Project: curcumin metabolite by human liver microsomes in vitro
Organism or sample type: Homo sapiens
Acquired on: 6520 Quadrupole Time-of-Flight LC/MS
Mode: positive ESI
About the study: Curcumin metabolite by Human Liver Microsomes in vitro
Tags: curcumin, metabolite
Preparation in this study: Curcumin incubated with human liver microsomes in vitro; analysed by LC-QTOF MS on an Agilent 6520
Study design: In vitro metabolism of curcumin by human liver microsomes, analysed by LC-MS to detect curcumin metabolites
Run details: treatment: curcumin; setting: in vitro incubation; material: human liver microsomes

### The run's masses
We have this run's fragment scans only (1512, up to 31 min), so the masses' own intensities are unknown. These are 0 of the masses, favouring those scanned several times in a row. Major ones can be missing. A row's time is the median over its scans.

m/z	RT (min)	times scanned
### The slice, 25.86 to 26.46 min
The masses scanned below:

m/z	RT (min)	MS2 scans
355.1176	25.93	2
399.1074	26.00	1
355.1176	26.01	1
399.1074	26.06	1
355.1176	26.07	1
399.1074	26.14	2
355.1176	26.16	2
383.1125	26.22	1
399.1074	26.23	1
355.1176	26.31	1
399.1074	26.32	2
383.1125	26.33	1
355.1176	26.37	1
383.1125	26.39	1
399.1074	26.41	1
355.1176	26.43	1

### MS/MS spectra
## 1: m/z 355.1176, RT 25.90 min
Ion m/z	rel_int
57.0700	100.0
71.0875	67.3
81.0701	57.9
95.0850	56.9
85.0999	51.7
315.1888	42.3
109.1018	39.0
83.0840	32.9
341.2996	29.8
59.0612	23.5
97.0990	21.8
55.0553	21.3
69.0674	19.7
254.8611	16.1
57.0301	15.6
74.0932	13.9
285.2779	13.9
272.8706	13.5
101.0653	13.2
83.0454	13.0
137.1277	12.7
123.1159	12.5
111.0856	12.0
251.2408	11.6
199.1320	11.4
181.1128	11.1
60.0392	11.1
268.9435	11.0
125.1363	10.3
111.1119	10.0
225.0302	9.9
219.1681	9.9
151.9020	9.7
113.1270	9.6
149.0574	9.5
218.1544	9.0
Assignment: Best ion formula, uncertain: C20H19O6+. Some main peaks are unassigned, so the spectrum may be mixed.

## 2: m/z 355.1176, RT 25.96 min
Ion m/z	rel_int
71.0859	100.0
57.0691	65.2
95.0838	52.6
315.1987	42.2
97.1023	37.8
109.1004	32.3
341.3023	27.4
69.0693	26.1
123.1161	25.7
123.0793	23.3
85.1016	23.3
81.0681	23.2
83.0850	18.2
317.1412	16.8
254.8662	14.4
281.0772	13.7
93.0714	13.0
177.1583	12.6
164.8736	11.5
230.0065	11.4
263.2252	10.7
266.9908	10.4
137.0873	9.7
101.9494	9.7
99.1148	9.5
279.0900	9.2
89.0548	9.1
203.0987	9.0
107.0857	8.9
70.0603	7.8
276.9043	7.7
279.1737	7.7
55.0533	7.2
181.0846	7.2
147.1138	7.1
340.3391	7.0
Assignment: Best ion formula, uncertain: C20H19O6+.

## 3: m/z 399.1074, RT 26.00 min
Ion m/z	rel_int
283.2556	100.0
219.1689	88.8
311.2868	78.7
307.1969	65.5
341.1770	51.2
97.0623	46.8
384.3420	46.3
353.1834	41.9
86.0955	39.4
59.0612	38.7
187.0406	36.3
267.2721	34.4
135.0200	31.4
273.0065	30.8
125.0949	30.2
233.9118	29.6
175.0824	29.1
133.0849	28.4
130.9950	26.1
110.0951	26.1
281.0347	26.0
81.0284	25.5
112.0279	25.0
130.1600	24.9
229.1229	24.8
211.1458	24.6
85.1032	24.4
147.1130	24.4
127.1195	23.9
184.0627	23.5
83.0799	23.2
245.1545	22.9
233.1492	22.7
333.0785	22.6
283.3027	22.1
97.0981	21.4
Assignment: Low-mass fragments fit 86.0955 C5H12N+. Commonly read as 86.0955 (leucine or isoleucine immonium), though other structures fit. No formula scored well. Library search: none.

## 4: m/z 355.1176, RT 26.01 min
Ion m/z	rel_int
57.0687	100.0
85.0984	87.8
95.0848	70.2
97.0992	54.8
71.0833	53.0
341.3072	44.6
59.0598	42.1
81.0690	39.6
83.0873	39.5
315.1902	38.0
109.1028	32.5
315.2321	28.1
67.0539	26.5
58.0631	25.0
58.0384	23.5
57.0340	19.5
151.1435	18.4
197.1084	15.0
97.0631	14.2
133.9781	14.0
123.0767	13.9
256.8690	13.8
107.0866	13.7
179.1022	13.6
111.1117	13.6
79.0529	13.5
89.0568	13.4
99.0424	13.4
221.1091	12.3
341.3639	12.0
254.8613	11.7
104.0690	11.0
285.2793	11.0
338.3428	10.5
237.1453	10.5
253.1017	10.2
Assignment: Low-mass fragments fit 95.0848 C7H11+, 81.0690 C6H9+, 67.0539 C5H7+, 59.0598 C2H7N2+, 57.0340 C3H5O+. No formula scored well. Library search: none.

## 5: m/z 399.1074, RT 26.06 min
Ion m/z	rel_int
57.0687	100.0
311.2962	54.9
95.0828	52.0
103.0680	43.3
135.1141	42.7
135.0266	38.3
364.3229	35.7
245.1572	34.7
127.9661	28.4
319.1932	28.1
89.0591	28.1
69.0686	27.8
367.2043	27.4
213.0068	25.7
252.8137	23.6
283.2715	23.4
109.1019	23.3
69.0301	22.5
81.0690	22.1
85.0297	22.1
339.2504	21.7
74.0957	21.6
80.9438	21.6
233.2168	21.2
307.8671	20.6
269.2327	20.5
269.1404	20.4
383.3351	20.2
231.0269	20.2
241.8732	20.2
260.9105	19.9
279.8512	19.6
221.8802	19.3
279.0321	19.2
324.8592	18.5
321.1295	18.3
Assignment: Low-mass fragments fit 109.1019 C8H13+, 89.0591 C4H9O2+, 81.0690 C6H9+, 74.0957 C4H12N+, 57.0687 C4H9+. Commonly read as 89.0591 (polyethylene glycol unit), though other structures fit. No formula scored well. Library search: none.

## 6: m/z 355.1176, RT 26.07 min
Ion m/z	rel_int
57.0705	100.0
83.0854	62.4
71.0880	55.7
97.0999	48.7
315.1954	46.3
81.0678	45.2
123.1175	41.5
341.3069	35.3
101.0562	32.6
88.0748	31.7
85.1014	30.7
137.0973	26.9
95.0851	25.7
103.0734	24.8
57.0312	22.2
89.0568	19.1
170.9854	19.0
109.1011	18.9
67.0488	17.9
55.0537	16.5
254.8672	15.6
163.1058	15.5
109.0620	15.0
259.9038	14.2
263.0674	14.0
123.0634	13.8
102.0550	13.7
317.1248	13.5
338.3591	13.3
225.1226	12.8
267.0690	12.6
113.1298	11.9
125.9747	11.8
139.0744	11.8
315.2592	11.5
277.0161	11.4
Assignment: Best ion formula, uncertain: C20H19O6+. Some main peaks are unassigned, so the spectrum may be mixed.

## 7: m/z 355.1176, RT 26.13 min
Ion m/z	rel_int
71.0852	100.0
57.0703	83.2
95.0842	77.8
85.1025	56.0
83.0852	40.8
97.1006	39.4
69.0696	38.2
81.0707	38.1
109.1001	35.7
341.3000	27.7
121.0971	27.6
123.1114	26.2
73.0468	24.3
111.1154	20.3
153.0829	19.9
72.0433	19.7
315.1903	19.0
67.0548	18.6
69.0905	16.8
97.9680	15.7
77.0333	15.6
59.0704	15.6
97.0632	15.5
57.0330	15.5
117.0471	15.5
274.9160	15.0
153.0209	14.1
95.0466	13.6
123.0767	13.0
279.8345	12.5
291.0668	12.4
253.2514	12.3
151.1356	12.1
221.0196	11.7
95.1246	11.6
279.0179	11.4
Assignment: Best ion formula, uncertain: C20H19O6+.

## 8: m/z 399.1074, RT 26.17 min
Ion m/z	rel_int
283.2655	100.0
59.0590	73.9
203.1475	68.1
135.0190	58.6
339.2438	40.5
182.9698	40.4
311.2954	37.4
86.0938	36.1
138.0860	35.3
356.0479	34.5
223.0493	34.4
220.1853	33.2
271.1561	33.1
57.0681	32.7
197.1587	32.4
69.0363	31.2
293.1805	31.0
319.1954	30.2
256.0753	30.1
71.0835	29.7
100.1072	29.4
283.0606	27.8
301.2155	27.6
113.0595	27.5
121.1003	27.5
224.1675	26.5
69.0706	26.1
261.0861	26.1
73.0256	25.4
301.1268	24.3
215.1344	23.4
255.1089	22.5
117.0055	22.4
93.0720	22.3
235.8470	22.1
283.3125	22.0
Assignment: Low-mass fragments fit 121.1003 C9H13+, 69.0706 C5H9+. No formula scored well. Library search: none.

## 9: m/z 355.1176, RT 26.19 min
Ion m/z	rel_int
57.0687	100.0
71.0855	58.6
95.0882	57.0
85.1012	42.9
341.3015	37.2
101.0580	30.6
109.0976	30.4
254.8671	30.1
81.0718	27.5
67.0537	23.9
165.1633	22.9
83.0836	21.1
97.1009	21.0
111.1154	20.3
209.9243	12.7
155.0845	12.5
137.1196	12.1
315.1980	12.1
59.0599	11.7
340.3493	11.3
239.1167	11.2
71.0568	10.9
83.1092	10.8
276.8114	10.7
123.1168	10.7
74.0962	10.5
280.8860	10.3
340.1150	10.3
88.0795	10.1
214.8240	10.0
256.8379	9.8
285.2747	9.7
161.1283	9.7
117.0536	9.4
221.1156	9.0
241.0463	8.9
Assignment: Low-mass fragments fit 155.0845 C12H11+, 123.1168 C9H15+, 117.0536 C5H9O3+, 97.1009 C7H13+, 85.1012 C6H13+, 74.0962 C4H12N+, 71.0855 C5H11+, 67.0537 C5H7+, 59.0599 C2H7N2+, 57.0687 C4H9+. No formula scored well. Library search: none.

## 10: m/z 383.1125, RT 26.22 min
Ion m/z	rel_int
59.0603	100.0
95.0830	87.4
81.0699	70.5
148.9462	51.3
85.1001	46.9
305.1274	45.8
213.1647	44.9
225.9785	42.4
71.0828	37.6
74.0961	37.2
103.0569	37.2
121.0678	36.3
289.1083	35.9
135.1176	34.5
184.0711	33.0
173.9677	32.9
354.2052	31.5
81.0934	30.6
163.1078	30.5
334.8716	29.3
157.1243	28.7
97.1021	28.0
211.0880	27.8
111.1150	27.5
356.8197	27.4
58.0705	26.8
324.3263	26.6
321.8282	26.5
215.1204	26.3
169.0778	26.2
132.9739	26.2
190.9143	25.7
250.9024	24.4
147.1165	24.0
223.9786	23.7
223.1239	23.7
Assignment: Low-mass fragments fit 147.1165 C11H15+, 85.1001 C6H13+, 81.0699 C6H9+, 74.0961 C4H12N+, 59.0603 C2H7N2+. No formula scored well. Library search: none.

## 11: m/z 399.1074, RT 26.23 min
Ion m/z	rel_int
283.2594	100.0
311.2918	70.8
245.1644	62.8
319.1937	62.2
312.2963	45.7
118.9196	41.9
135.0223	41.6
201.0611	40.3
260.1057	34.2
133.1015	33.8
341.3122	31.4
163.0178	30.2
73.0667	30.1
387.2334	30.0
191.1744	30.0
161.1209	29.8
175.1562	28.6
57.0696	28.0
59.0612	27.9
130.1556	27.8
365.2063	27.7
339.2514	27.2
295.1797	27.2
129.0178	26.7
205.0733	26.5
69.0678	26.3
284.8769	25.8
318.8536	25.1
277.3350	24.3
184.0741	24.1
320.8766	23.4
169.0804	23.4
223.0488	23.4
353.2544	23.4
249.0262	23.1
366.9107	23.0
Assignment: Low-mass fragments fit 133.1015 C10H13+, 59.0612 C2H7N2+, 57.0696 C4H9+. No formula scored well. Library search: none.

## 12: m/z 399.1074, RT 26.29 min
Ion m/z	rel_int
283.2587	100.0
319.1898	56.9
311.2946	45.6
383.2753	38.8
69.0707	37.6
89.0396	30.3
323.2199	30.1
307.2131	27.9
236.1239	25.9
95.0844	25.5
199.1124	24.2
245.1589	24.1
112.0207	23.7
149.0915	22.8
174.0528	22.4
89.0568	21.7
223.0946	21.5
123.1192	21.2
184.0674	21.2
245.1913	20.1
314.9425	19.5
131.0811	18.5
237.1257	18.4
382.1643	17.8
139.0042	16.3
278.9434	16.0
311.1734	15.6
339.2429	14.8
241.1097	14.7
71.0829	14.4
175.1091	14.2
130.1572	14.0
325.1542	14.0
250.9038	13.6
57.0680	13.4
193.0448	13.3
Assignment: Low-mass fragments fit 149.0915 C5H13N2O3+, 131.0811 C5H11N2O2+, 95.0844 C7H11+. No formula scored well. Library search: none.

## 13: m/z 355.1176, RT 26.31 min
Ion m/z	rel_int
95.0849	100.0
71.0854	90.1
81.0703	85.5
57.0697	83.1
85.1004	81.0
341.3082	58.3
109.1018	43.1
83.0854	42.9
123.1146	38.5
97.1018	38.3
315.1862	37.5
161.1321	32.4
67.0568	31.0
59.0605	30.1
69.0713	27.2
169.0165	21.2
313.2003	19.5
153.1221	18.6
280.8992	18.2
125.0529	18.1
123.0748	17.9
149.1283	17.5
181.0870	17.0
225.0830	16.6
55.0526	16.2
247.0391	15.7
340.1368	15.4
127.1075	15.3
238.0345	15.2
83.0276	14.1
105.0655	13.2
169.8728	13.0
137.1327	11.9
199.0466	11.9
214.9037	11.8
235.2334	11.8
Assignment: Best ion formula, uncertain: C20H19O6+.

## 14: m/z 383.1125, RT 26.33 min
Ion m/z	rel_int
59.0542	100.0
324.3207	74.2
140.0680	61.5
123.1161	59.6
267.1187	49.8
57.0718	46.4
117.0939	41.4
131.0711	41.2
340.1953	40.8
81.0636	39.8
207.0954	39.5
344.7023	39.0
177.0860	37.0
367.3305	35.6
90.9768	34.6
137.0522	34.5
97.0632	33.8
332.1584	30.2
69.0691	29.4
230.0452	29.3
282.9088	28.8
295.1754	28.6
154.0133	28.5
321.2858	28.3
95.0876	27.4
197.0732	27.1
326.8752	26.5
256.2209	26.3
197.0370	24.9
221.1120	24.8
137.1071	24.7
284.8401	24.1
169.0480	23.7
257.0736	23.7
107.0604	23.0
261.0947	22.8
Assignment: Low-mass fragments fit 154.0133 C6H4NO4+, 137.1071 C8H13N2+, 123.1161 C9H15+, 107.0604 C6H7N2+, 69.0691 C5H9+. No formula scored well. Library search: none.

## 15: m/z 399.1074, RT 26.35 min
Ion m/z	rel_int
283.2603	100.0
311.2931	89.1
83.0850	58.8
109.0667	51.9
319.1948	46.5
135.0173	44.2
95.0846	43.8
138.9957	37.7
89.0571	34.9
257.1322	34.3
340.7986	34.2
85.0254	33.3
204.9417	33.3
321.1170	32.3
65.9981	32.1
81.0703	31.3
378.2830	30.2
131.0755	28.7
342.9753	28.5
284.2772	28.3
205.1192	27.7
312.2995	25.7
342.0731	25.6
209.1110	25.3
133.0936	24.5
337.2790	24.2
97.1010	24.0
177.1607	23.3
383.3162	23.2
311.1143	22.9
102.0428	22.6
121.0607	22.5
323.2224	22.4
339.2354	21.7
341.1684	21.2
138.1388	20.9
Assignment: Low-mass fragments fit 97.1010 C7H13+, 95.0846 C7H11+, 83.0850 C6H11+, 81.0703 C6H9+. No formula scored well. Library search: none.

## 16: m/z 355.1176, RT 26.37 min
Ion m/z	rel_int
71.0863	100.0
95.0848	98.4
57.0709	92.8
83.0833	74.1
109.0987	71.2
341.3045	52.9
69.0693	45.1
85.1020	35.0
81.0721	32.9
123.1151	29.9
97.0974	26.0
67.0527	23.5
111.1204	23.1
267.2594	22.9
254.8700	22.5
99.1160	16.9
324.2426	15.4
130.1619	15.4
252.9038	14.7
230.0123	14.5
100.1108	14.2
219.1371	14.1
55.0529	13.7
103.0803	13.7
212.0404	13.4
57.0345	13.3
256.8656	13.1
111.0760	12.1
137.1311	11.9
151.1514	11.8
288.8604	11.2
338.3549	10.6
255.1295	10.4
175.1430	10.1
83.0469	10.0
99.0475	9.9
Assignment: Low-mass fragments fit 100.1108 C6H14N+, 99.1160 C7H15+, 95.0848 C7H11+, 85.1020 C6H13+, 71.0863 C5H11+, 69.0693 C5H9+. No formula scored well. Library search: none.

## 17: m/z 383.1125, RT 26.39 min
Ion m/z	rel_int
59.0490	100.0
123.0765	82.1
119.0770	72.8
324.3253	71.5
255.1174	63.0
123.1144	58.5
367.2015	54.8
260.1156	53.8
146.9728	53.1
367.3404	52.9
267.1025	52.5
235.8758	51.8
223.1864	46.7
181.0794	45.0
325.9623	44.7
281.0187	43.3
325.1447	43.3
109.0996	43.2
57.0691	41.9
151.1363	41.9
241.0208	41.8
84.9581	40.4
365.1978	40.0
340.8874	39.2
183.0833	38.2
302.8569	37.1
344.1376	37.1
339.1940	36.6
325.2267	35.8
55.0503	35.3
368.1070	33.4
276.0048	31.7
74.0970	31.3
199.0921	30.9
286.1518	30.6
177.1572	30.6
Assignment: Best ion formula, uncertain: C21H19O7+. Some main peaks are unassigned, so the spectrum may be mixed.

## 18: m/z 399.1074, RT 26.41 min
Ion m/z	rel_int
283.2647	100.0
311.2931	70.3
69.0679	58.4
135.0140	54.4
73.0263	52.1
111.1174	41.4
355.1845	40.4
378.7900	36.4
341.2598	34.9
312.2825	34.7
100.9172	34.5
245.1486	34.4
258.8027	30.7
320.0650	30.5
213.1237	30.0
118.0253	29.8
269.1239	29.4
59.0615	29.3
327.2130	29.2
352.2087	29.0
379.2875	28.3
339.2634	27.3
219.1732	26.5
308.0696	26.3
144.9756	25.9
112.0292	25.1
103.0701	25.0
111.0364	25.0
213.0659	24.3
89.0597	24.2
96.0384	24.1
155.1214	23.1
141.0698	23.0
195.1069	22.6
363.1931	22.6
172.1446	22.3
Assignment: Low-mass fragments fit 141.0698 C11H9+, 111.1174 C8H15+, 89.0597 C4H9O2+. Commonly read as 89.0597 (polyethylene glycol unit), though other structures fit. No formula scored well. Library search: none.

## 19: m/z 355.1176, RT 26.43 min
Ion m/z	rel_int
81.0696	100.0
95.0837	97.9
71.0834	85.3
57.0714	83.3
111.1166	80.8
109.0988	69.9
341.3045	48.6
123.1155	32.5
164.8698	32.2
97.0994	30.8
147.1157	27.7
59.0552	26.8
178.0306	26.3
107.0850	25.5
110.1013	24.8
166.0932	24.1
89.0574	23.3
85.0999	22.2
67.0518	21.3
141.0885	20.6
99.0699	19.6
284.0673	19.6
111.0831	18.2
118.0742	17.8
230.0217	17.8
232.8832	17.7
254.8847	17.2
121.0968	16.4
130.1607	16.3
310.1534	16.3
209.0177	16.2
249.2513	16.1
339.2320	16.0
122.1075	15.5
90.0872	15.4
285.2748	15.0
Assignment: Best ion formula, uncertain: C20H19O6+. Some main peaks are unassigned, so the spectrum may be mixed.

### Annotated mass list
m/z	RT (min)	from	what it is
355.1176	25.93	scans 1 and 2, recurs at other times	tentatively C20H19O6+ (the spectrum may be mixed) (perhaps background, or a peak's tail)
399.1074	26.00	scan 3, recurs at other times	no label (perhaps background, or a peak's tail)
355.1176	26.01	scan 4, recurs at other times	no label (perhaps background, or a peak's tail)
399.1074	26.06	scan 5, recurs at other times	no label (perhaps background, or a peak's tail)
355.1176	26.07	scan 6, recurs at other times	tentatively C20H19O6+ (the spectrum may be mixed) (perhaps background, or a peak's tail)
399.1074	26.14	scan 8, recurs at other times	no label (perhaps background, or a peak's tail)
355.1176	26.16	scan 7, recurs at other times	tentatively C20H19O6+ (perhaps background, or a peak's tail)
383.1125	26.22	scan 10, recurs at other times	no label (perhaps background, or a peak's tail)
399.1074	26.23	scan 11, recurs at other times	no label (perhaps background, or a peak's tail)
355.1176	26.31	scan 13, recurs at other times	tentatively C20H19O6+ (perhaps background, or a peak's tail)
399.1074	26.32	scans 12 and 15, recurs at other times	no label (perhaps background, or a peak's tail)
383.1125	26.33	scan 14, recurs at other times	no label (perhaps background, or a peak's tail)
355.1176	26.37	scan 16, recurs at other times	no label (perhaps background, or a peak's tail)
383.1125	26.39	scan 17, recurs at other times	tentatively C21H19O7+ (the spectrum may be mixed) (perhaps background, or a peak's tail)
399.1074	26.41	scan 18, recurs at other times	no label (perhaps background, or a peak's tail)
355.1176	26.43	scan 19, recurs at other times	tentatively C20H19O6+ (the spectrum may be mixed) (perhaps background, or a peak's tail)